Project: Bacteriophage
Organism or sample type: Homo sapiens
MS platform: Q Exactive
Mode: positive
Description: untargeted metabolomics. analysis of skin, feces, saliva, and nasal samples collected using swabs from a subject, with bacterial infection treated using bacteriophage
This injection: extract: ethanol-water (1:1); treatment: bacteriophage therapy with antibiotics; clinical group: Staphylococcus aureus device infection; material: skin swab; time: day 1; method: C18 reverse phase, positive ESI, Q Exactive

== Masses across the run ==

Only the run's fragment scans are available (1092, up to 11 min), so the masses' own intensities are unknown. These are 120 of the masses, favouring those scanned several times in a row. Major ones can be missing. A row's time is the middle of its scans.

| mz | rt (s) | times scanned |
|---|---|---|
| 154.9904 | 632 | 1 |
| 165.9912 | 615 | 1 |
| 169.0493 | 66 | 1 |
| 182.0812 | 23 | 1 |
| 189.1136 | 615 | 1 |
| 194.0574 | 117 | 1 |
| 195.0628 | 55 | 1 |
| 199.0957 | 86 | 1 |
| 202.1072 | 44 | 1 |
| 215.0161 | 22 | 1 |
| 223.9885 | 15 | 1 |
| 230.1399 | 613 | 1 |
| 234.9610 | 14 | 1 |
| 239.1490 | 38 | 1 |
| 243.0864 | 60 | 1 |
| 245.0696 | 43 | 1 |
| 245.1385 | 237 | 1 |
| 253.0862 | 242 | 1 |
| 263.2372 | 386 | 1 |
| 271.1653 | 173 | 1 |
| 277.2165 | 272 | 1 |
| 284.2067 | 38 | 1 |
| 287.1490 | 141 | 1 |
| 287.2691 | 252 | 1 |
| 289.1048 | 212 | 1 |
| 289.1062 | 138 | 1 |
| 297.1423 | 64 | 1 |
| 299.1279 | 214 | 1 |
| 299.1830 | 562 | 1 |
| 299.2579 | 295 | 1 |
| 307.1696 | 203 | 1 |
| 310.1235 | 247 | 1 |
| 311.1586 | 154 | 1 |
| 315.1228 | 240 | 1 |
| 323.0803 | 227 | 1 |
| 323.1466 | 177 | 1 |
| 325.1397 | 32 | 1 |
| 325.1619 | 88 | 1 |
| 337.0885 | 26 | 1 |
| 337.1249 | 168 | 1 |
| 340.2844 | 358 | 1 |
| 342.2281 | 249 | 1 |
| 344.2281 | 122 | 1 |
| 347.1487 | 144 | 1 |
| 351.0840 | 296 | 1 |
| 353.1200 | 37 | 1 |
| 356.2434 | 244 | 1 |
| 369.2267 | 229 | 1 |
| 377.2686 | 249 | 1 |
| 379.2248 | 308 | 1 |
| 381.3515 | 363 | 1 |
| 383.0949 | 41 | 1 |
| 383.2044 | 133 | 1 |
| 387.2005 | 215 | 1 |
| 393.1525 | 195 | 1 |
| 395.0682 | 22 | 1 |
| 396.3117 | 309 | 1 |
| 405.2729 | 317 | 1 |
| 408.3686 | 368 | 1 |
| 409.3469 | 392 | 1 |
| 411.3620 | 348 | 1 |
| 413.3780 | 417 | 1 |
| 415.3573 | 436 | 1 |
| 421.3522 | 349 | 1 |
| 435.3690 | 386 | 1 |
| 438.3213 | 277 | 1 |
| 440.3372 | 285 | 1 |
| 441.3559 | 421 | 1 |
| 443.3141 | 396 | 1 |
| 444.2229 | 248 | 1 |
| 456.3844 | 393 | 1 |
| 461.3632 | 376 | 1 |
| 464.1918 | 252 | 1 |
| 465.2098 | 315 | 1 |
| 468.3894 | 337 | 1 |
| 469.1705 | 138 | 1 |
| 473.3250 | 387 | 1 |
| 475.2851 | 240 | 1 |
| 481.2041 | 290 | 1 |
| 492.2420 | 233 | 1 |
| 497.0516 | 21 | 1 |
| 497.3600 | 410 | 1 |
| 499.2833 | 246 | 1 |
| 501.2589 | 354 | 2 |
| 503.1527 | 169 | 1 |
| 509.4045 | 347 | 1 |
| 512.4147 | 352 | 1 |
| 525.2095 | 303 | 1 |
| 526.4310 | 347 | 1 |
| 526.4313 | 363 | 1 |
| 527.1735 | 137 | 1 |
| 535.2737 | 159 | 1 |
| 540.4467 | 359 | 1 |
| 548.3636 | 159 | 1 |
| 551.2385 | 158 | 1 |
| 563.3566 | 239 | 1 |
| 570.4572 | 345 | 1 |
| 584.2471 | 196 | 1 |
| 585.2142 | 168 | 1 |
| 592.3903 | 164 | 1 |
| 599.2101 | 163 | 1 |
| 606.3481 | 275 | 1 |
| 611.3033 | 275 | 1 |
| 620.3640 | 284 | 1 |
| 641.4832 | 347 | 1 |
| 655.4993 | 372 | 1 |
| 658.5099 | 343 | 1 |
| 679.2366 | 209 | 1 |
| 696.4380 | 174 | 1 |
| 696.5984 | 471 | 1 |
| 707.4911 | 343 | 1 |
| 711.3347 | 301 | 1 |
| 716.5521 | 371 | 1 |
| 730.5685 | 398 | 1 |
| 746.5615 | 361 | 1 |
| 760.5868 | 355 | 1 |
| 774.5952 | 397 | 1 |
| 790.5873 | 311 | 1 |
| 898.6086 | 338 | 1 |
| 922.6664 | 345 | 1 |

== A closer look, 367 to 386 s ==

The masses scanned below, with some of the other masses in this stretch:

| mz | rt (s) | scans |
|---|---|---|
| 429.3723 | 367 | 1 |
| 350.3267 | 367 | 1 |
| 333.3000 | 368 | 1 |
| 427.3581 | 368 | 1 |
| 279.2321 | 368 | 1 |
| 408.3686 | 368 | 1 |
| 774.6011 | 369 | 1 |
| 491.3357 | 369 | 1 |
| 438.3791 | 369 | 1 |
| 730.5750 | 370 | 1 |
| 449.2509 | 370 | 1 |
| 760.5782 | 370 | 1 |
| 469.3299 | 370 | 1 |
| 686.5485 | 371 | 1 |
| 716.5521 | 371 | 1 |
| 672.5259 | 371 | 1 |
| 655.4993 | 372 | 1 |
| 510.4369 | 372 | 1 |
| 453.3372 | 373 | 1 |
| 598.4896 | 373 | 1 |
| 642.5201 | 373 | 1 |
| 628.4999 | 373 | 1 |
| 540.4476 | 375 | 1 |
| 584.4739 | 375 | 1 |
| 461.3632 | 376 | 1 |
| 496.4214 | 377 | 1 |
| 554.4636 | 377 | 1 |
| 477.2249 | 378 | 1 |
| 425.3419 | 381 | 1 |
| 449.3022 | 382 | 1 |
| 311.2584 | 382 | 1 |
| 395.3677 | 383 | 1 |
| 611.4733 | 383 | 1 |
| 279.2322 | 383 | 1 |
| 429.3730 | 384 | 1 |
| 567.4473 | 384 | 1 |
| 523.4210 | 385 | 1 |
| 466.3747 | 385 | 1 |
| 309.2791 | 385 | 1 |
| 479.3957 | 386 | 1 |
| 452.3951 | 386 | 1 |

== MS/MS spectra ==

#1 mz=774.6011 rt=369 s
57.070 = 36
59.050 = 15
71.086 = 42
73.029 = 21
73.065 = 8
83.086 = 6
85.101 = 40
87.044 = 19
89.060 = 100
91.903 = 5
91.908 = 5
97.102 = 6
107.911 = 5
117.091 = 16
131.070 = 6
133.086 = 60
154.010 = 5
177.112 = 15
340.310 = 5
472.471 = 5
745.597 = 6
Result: By mass alone: 133.086 C6H13O3+, 131.070 C6H11O3+, 117.091 C6H13O2+, 97.102 C7H13+, 89.060 C4H9O2+, 87.044 C4H7O2+, 85.101 C6H13+, 83.086 C6H11+, 73.065 C4H9O+, 73.029 C3H5O2+, 71.086 C5H11+, 59.050 C3H7O+.

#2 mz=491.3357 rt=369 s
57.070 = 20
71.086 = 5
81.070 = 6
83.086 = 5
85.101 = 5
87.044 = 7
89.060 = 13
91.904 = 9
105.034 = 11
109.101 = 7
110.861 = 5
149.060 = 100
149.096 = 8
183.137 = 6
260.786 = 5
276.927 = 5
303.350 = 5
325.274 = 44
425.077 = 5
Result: By mass alone: 149.096 C10H13O+, 109.101 C8H13+, 89.060 C4H9O2+, 87.044 C4H7O2+, 83.086 C6H11+, 81.070 C6H9+, 71.086 C5H11+. Ranked ion formulas (unconfirmed): C29H47O6+, score 0.23.

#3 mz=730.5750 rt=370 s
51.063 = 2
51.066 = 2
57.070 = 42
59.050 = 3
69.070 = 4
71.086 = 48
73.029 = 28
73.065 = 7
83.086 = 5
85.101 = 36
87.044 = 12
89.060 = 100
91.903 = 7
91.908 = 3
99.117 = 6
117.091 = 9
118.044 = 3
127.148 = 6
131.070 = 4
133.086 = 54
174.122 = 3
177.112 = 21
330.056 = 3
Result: By mass alone: 133.086 C6H13O3+, 127.148 C9H19+, 117.091 C6H13O2+, 99.117 C7H15+, 89.060 C4H9O2+, 87.044 C4H7O2+, 85.101 C6H13+, 83.086 C6H11+, 73.065 C4H9O+, 73.029 C3H5O2+, 71.086 C5H11+.

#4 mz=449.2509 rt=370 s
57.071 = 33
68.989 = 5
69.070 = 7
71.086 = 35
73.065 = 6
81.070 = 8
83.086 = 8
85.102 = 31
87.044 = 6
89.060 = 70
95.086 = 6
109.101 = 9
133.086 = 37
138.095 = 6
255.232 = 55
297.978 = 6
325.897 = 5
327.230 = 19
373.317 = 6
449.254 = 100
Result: Likely formula C23H38O7 ([M+Na]+, ion C23H38NaO7+). Another ion of the same compound would help confirm this.
Assigned peaks: m/z 57.071 C4H9+ | m/z 69.070 C5H9+ | m/z 71.086 C5H11+ | m/z 73.065 C4H9O+ | m/z 81.070 C6H9+ | m/z 83.086 C6H11+ | m/z 85.102 C6H13+ | m/z 87.044 C4H7O2+ | m/z 89.060 C4H9O2+ | m/z 95.086 C7H11+ | m/z 109.101 C8H13+ | m/z 133.086 C6H13O3+ | m/z 255.232 C16H31O2+ (C7H7NaO5 lost) | m/z 327.230 C20H32NaO2+ (C3H6O5 lost) | m/z 449.254 C23H38NaO7+ (precursor)

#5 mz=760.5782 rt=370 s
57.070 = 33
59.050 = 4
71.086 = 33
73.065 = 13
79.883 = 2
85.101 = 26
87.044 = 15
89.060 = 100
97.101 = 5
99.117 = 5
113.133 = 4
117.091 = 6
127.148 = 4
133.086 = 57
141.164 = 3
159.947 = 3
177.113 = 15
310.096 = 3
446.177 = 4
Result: Tentatively CCCCCCCCCCCCCCOCCOCCOCCOCCOCCOCCOCCOCCOCCOCCOCCOCCO or a related isomer (C38H78O13, [M+NH4]+). Class: Organooxygen compounds.
Assigned peaks: m/z 57.070 C4H9+ | m/z 59.050 C3H7O+ | m/z 71.086 C5H11+ | m/z 73.065 C4H9O+ | m/z 85.101 C6H13+ | m/z 87.044 C4H7O2+ | m/z 89.060 C4H9O2+ | m/z 97.101 C7H13+ | m/z 99.117 C7H15+ | m/z 117.091 C6H13O2+ | m/z 133.086 C6H13O3+ | m/z 177.113 C8H17O4+

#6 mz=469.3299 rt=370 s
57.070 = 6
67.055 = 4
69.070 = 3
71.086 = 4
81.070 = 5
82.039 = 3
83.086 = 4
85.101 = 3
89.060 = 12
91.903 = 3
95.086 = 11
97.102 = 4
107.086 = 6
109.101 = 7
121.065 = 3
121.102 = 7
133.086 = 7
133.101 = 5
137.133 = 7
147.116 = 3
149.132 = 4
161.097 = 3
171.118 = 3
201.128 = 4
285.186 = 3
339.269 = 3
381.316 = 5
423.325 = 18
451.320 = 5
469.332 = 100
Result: Mass differences fit H2O to 451.320, CH2O2 to 423.325. By mass alone: 149.132 C11H17+, 137.133 C10H17+, 133.101 C10H13+, 133.086 C6H13O3+, 121.102 C9H13+, 109.101 C8H13+, 107.086 C8H11+, 97.102 C7H13+, 95.086 C7H11+, 89.060 C4H9O2+, 85.101 C6H13+, 83.086 C6H11+, 81.070 C6H9+, 71.086 C5H11+, 69.070 C5H9+, 67.055 C5H7+, 57.070 C4H9+.

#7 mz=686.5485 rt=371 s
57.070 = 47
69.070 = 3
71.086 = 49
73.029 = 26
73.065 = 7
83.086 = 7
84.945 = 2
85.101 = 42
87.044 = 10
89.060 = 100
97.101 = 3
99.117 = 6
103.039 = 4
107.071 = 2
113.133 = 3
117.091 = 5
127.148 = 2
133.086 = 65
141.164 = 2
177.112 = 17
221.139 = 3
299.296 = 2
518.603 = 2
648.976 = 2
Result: By mass alone: 133.086 C6H13O3+, 117.091 C6H13O2+, 99.117 C7H15+, 89.060 C4H9O2+, 87.044 C4H7O2+, 85.101 C6H13+, 83.086 C6H11+, 73.065 C4H9O+, 73.029 C3H5O2+, 71.086 C5H11+.

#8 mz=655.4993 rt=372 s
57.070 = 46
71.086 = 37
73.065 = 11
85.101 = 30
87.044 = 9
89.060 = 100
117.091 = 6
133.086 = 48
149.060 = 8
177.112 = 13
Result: Tentatively CCCCCCCCCCCCCCOCCOCCOCCOCCOCCOCCOCCOCCOCCOCCO or a related isomer (C34H70O11, [M+H]+). Class: Organooxygen compounds.
Assigned peaks: m/z 57.070 C4H9+ | m/z 71.086 C5H11+ | m/z 73.065 C4H9O+ | m/z 85.101 C6H13+ | m/z 87.044 C4H7O2+ | m/z 89.060 C4H9O2+ | m/z 117.091 C6H13O2+ | m/z 133.086 C6H13O3+ | m/z 149.060 C9H9O2+ | m/z 177.112 C8H17O4+

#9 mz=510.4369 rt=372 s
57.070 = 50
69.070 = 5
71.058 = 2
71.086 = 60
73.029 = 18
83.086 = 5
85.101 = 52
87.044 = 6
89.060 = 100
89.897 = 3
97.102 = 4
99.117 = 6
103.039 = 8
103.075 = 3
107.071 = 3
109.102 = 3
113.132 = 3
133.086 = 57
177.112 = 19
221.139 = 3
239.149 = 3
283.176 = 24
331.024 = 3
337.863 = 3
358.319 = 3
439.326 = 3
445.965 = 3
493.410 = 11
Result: Tentatively CCCCCCCCCCCCCCCOCCOCCOCCOCCOCCOCCO or a related isomer (C27H56O7, [M+NH4]+). Class: Organooxygen compounds.
Assigned peaks: m/z 57.070 C4H9+ | m/z 69.070 C5H9+ | m/z 71.086 C5H11+ | m/z 73.029 C3H5O2+ | m/z 83.086 C6H11+ | m/z 85.101 C6H13+ | m/z 87.044 C4H7O2+ | m/z 97.102 C7H13+ | m/z 99.117 C7H15+ | m/z 103.039 C4H7O3+ | m/z 283.176 C12H27O7+ | m/z 493.410 C27H57O7+ (NH3 lost)
Chance of each structure for C27H56O7 [M+NH4]+: 0.36 CCCCCCCCCCCCCCCOCCOCCOCCOCCOCCOCCO | 0.05 CCCCCCCCCCCCOCCOCCOCCOCCOCCOCCOC(C)C | 0.59 not listed

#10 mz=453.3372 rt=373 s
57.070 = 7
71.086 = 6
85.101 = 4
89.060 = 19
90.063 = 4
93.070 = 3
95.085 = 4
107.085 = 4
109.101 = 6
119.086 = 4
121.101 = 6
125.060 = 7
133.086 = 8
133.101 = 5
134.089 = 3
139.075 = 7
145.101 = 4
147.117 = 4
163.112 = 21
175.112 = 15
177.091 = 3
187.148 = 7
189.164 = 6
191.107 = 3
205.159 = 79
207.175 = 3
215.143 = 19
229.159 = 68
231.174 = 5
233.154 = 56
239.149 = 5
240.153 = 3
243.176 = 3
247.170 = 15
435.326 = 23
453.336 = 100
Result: Ion formula C30H45O3+; adduct and structure open. A better scan would help confirm this.
Assigned peaks: m/z 57.070 C4H9+ | m/z 71.086 C5H11+ | m/z 85.101 C6H13+ | m/z 95.085 C7H11+ | m/z 107.085 C8H11+ | m/z 109.101 C8H13+ | m/z 119.086 C9H11+ | m/z 121.101 C9H13+ | m/z 125.060 C7H9O2+ | m/z 133.101 C10H13+ | m/z 139.075 C8H11O2+ | m/z 145.101 C11H13+ | m/z 147.117 C11H15+ | m/z 163.112 C11H15O+ | m/z 175.112 C12H15O+ | m/z 187.148 C14H19+ | m/z 189.164 C14H21+ | m/z 205.159 C14H21O+ | m/z 215.143 C15H19O+ | m/z 229.159 C16H21O+ | m/z 231.174 C16H23O+ | m/z 233.154 C15H21O2+ | m/z 247.170 C16H23O2+ | m/z 435.326 C30H43O2+ (H2O lost) | m/z 453.336 C30H45O3+ (precursor)

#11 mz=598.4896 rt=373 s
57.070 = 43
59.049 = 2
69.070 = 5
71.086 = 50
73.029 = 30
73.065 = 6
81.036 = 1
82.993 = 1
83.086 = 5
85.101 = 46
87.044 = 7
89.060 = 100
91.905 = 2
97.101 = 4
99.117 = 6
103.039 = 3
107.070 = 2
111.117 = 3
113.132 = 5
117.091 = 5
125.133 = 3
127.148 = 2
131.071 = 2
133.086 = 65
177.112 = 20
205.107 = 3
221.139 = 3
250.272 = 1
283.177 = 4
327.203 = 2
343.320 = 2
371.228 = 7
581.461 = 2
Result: Tentatively CCCCCCCCCCCCCCCOCCOCCOCCOCCOCCOCCOCCOCCO or a related isomer (C31H64O9, [M+NH4]+). Class: Organooxygen compounds.
Assigned peaks: m/z 57.070 C4H9+ | m/z 69.070 C5H9+ | m/z 71.086 C5H11+ | m/z 73.029 C3H5O2+ | m/z 73.065 C4H9O+ | m/z 83.086 C6H11+ | m/z 85.101 C6H13+ | m/z 87.044 C4H7O2+ | m/z 97.101 C7H13+ | m/z 99.117 C7H15+ | m/z 113.132 C8H17+ | m/z 117.091 C6H13O2+ | m/z 371.228 C16H35O9+

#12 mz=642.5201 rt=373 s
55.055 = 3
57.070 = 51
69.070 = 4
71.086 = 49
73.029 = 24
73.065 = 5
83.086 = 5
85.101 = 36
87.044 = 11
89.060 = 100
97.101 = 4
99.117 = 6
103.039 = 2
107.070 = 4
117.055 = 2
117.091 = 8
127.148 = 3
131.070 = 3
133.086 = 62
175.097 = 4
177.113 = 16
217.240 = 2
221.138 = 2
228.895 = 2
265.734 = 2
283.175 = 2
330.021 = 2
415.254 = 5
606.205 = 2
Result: By mass alone: 133.086 C6H13O3+, 117.091 C6H13O2+, 99.117 C7H15+, 89.060 C4H9O2+, 87.044 C4H7O2+, 85.101 C6H13+, 73.065 C4H9O+, 73.029 C3H5O2+, 71.086 C5H11+, 57.070 C4H9+.

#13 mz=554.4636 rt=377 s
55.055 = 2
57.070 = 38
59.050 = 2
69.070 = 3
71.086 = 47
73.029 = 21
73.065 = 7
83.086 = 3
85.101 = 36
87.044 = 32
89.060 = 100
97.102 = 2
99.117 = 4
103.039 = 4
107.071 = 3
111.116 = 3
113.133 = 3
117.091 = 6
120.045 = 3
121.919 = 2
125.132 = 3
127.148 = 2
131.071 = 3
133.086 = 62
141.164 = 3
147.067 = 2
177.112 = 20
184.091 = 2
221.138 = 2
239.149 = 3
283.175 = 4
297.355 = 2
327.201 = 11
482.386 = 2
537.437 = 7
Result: Tentatively CCCCCCCCCCCCCCCOCCOCCOCCOCCOCCOCCOCCO or a related isomer (C29H60O8, [M+NH4]+). Class: Organooxygen compounds.
Assigned peaks: m/z 57.070 C4H9+ | m/z 71.086 C5H11+ | m/z 73.029 C3H5O2+ | m/z 73.065 C4H9O+ | m/z 85.101 C6H13+ | m/z 87.044 C4H7O2+ | m/z 99.117 C7H15+ | m/z 103.039 C4H7O3+ | m/z 117.091 C6H13O2+ | m/z 327.201 C14H31O8+ | m/z 537.437 C29H61O8+ (NH3 lost)

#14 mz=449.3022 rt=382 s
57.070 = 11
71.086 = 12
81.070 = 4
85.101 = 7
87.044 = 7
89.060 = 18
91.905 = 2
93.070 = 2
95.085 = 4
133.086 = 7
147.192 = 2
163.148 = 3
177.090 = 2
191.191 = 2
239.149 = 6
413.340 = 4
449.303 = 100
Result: Likely formula C28H42O3 ([M+Na]+, ion C28H42NaO3+). Another ion of the same compound would help confirm this.
Assigned peaks: m/z 57.070 C4H9+ | m/z 71.086 C5H11+ | m/z 81.070 C6H9+ | m/z 85.101 C6H13+ | m/z 87.044 C4H7O2+ | m/z 93.070 C7H9+ | m/z 95.085 C7H11+ | m/z 163.148 C12H19+ | m/z 449.303 C28H42NaO3+ (precursor)

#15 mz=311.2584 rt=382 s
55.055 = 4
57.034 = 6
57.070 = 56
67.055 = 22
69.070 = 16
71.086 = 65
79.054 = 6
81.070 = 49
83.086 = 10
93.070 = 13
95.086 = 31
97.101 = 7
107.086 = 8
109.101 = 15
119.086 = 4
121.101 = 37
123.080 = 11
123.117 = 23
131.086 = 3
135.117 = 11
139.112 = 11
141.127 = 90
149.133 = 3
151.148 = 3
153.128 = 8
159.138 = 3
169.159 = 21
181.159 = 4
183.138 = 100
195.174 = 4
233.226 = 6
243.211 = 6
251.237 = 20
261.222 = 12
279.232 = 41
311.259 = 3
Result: Likely formula C19H34O3 ([M+H]+, ion C19H35O3+).
Assigned peaks: m/z 55.055 C4H7+ | m/z 57.034 C3H5O+ | m/z 57.070 C4H9+ | m/z 67.055 C5H7+ | m/z 69.070 C5H9+ | m/z 71.086 C5H11+ | m/z 79.054 C6H7+ | m/z 81.070 C6H9+ | m/z 83.086 C6H11+ | m/z 93.070 C7H9+ | m/z 95.086 C7H11+ | m/z 97.101 C7H13+ | m/z 107.086 C8H11+ | m/z 109.101 C8H13+ | m/z 121.101 C9H13+ (C10H22O3 lost) | m/z 123.080 C8H11O+ (C11H24O2 lost) | m/z 123.117 C9H15+ (C10H20O3 lost) | m/z 135.117 C10H15+ (C9H20O3 lost) | m/z 139.112 C9H15O+ (C10H20O2 lost) | m/z 141.127 C9H17O+ (C10H18O2 lost) | m/z 153.128 C10H17O+ (C9H18O2 lost) | m/z 169.159 C11H21O+ (C8H14O2 lost) | m/z 181.159 C12H21O+ (C7H14O2 lost) | m/z 183.138 C11H19O2+ (C8H16O lost) | m/z 233.226 C17H29+ (C2H6O3 lost) | m/z 243.211 C18H27+ | m/z 251.237 C17H31O+ (C2H4O2 lost) | m/z 261.222 C18H29O+ | m/z 279.232 C18H31O2+ (CH4O lost) | m/z 311.259 C19H35O3+ (precursor)

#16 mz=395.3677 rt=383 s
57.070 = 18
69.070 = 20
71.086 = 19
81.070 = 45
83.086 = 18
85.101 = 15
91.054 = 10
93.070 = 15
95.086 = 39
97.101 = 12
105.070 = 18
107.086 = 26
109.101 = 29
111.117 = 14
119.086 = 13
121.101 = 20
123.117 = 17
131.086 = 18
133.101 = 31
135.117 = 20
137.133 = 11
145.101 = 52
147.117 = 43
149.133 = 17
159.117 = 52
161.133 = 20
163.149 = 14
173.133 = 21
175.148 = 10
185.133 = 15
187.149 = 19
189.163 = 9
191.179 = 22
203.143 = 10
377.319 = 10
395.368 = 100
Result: Likely formula C29H50O2 ([M+H-2H2O]+, ion C29H47+). Class: Steroids and steroid derivatives.
Assigned peaks: m/z 57.070 C4H9+ | m/z 69.070 C5H9+ | m/z 71.086 C5H11+ | m/z 81.070 C6H9+ | m/z 83.086 C6H11+ | m/z 85.101 C6H13+ | m/z 91.054 C7H7+ | m/z 93.070 C7H9+ | m/z 95.086 C7H11+ | m/z 97.101 C7H13+ | m/z 105.070 C8H9+ | m/z 107.086 C8H11+ | m/z 109.101 C8H13+ | m/z 111.117 C8H15+ | m/z 119.086 C9H11+ | m/z 121.101 C9H13+ | m/z 123.117 C9H15+ | m/z 131.086 C10H11+ | m/z 133.101 C10H13+ | m/z 135.117 C10H15+ | m/z 137.133 C10H17+ | m/z 145.101 C11H13+ | m/z 147.117 C11H15+ | m/z 149.133 C11H17+ | m/z 159.117 C12H15+ | m/z 161.133 C12H17+ | m/z 163.149 C12H19+ | m/z 173.133 C13H17+ | m/z 175.148 C13H19+ | m/z 185.133 C14H17+ | m/z 187.149 C14H19+ | m/z 189.163 C14H21+ | m/z 191.179 C14H23+ | m/z 395.368 C29H47+ (precursor)

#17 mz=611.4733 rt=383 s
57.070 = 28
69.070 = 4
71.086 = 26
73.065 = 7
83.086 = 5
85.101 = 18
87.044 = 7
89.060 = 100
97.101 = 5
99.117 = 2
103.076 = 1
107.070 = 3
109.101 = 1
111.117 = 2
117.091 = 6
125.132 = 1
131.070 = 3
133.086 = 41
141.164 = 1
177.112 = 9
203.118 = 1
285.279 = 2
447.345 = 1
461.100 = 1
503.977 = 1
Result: Tentatively CCCCCCCCCCCCCCOCCOCCOCCOCCOCCOCCOCCOCCOCCO or a related isomer (C32H66O10, [M+H]+). Class: Organooxygen compounds.
Assigned peaks: m/z 57.070 C4H9+ | m/z 71.086 C5H11+ | m/z 73.065 C4H9O+ | m/z 83.086 C6H11+ | m/z 85.101 C6H13+ | m/z 87.044 C4H7O2+ | m/z 89.060 C4H9O2+ | m/z 97.101 C7H13+ | m/z 117.091 C6H13O2+ | m/z 133.086 C6H13O3+ | m/z 177.112 C8H17O4+

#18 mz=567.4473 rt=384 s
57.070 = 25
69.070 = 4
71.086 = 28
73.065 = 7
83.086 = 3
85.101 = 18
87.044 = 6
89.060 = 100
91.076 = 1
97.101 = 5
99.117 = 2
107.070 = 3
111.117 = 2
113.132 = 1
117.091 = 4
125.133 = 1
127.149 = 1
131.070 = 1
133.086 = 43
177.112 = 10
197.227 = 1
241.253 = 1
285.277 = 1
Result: Tentatively CCCCCCCCCCCCCCOCCOCCOCCOCCOCCOCCOCCOCCO or a related isomer (C30H62O9, [M+H]+). Class: Organooxygen compounds.
Assigned peaks: m/z 57.070 C4H9+ | m/z 71.086 C5H11+ | m/z 73.065 C4H9O+ | m/z 85.101 C6H13+ | m/z 87.044 C4H7O2+ | m/z 89.060 C4H9O2+ | m/z 97.101 C7H13+ | m/z 117.091 C6H13O2+ | m/z 133.086 C6H13O3+ | m/z 177.112 C8H17O4+

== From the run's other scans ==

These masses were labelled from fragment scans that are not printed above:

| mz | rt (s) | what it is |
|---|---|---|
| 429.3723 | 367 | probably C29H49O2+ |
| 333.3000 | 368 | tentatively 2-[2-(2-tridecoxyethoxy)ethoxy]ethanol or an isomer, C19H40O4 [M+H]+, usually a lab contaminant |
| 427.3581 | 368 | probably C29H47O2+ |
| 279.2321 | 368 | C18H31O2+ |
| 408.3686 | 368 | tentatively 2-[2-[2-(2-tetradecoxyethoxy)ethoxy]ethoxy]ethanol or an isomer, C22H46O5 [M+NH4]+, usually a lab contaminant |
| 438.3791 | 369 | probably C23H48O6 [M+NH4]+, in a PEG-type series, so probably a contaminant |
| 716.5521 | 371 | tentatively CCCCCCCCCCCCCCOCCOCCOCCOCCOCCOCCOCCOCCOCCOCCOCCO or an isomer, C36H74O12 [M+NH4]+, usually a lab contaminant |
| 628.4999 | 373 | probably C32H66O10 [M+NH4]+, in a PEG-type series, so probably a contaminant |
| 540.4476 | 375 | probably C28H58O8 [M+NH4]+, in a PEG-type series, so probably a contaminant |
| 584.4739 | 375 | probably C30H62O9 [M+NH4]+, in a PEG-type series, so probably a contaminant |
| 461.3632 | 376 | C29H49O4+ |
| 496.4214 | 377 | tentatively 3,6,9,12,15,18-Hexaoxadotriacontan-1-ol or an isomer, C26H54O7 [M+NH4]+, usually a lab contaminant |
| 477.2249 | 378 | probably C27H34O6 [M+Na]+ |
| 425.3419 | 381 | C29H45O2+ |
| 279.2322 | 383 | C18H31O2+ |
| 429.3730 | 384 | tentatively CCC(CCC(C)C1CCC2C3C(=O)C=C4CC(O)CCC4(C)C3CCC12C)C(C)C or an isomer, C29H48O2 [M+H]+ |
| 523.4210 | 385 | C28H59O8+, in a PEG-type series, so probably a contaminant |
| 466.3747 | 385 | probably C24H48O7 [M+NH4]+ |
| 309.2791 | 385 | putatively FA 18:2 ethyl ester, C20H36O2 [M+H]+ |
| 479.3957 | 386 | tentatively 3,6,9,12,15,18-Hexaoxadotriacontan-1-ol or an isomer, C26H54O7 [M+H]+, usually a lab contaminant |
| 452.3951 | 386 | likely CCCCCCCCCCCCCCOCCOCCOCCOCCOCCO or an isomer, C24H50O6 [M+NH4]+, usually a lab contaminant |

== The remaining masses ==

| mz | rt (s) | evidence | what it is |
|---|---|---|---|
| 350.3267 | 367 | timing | probably [M+NH4]+ of the molecule that gives 333.3000 (tentatively 2-[2-(2-tridecoxyethoxy)ethoxy]ethanol or an isomer), usually a lab contaminant |
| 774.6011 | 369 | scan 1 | unassigned |
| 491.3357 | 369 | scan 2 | unassigned |
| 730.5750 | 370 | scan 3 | unassigned |
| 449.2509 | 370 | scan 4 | probably C23H38O7 [M+Na]+ |
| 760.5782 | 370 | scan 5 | tentatively CCCCCCCCCCCCCCOCCOCCOCCOCCOCCOCCOCCOCCOCCOCCOCCOCCO or an isomer, C38H78O13 [M+NH4]+, usually a lab contaminant |
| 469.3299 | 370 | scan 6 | unassigned |
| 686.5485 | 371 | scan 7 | unassigned |
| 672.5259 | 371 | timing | probably [M+NH4]+ of the molecule that gives 655.4993 (C34H70O11), usually a lab contaminant |
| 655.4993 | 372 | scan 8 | tentatively CCCCCCCCCCCCCCOCCOCCOCCOCCOCCOCCOCCOCCOCCOCCO or an isomer, C34H70O11 [M+H]+, usually a lab contaminant |
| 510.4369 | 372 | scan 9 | tentatively CCCCCCCCCCCCCCCOCCOCCOCCOCCOCCOCCO or an isomer, C27H56O7 [M+NH4]+, usually a lab contaminant |
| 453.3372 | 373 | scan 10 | probably C30H45O3+ |
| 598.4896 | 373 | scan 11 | tentatively CCCCCCCCCCCCCCCOCCOCCOCCOCCOCCOCCOCCOCCO or an isomer, C31H64O9 [M+NH4]+, usually a lab contaminant |
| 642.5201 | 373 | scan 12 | unassigned |
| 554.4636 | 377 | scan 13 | tentatively CCCCCCCCCCCCCCCOCCOCCOCCOCCOCCOCCOCCO or an isomer, C29H60O8 [M+NH4]+, usually a lab contaminant |
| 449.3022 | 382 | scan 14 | probably C28H42O3 [M+Na]+ |
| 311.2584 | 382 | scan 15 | probably C19H34O3 [M+H]+ |
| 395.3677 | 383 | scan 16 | probably C29H50O2 [M+H-2H2O]+ |
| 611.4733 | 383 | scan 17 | tentatively CCCCCCCCCCCCCCOCCOCCOCCOCCOCCOCCOCCOCCOCCO or an isomer, C32H66O10 [M+H]+, usually a lab contaminant |
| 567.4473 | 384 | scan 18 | tentatively CCCCCCCCCCCCCCOCCOCCOCCOCCOCCOCCOCCOCCO or an isomer, C30H62O9 [M+H]+, usually a lab contaminant |

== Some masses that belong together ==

- At 368 s, 2 masses probably come from one molecule, tentatively 2-[2-(2-tridecoxyethoxy)ethoxy]ethanol or an isomer (C19H40O4), usually a lab contaminant: 333.3000 [M+H]+ and 350.3267 [M+NH4]+.
- At 372 s, 2 masses probably come from one molecule, tentatively CCCCCCCCCCCCCCOCCOCCOCCOCCOCCOCCOCCOCCOCCOCCO or an isomer (C34H70O11), usually a lab contaminant: 655.4993 [M+H]+ and 672.5259 [M+NH4]+.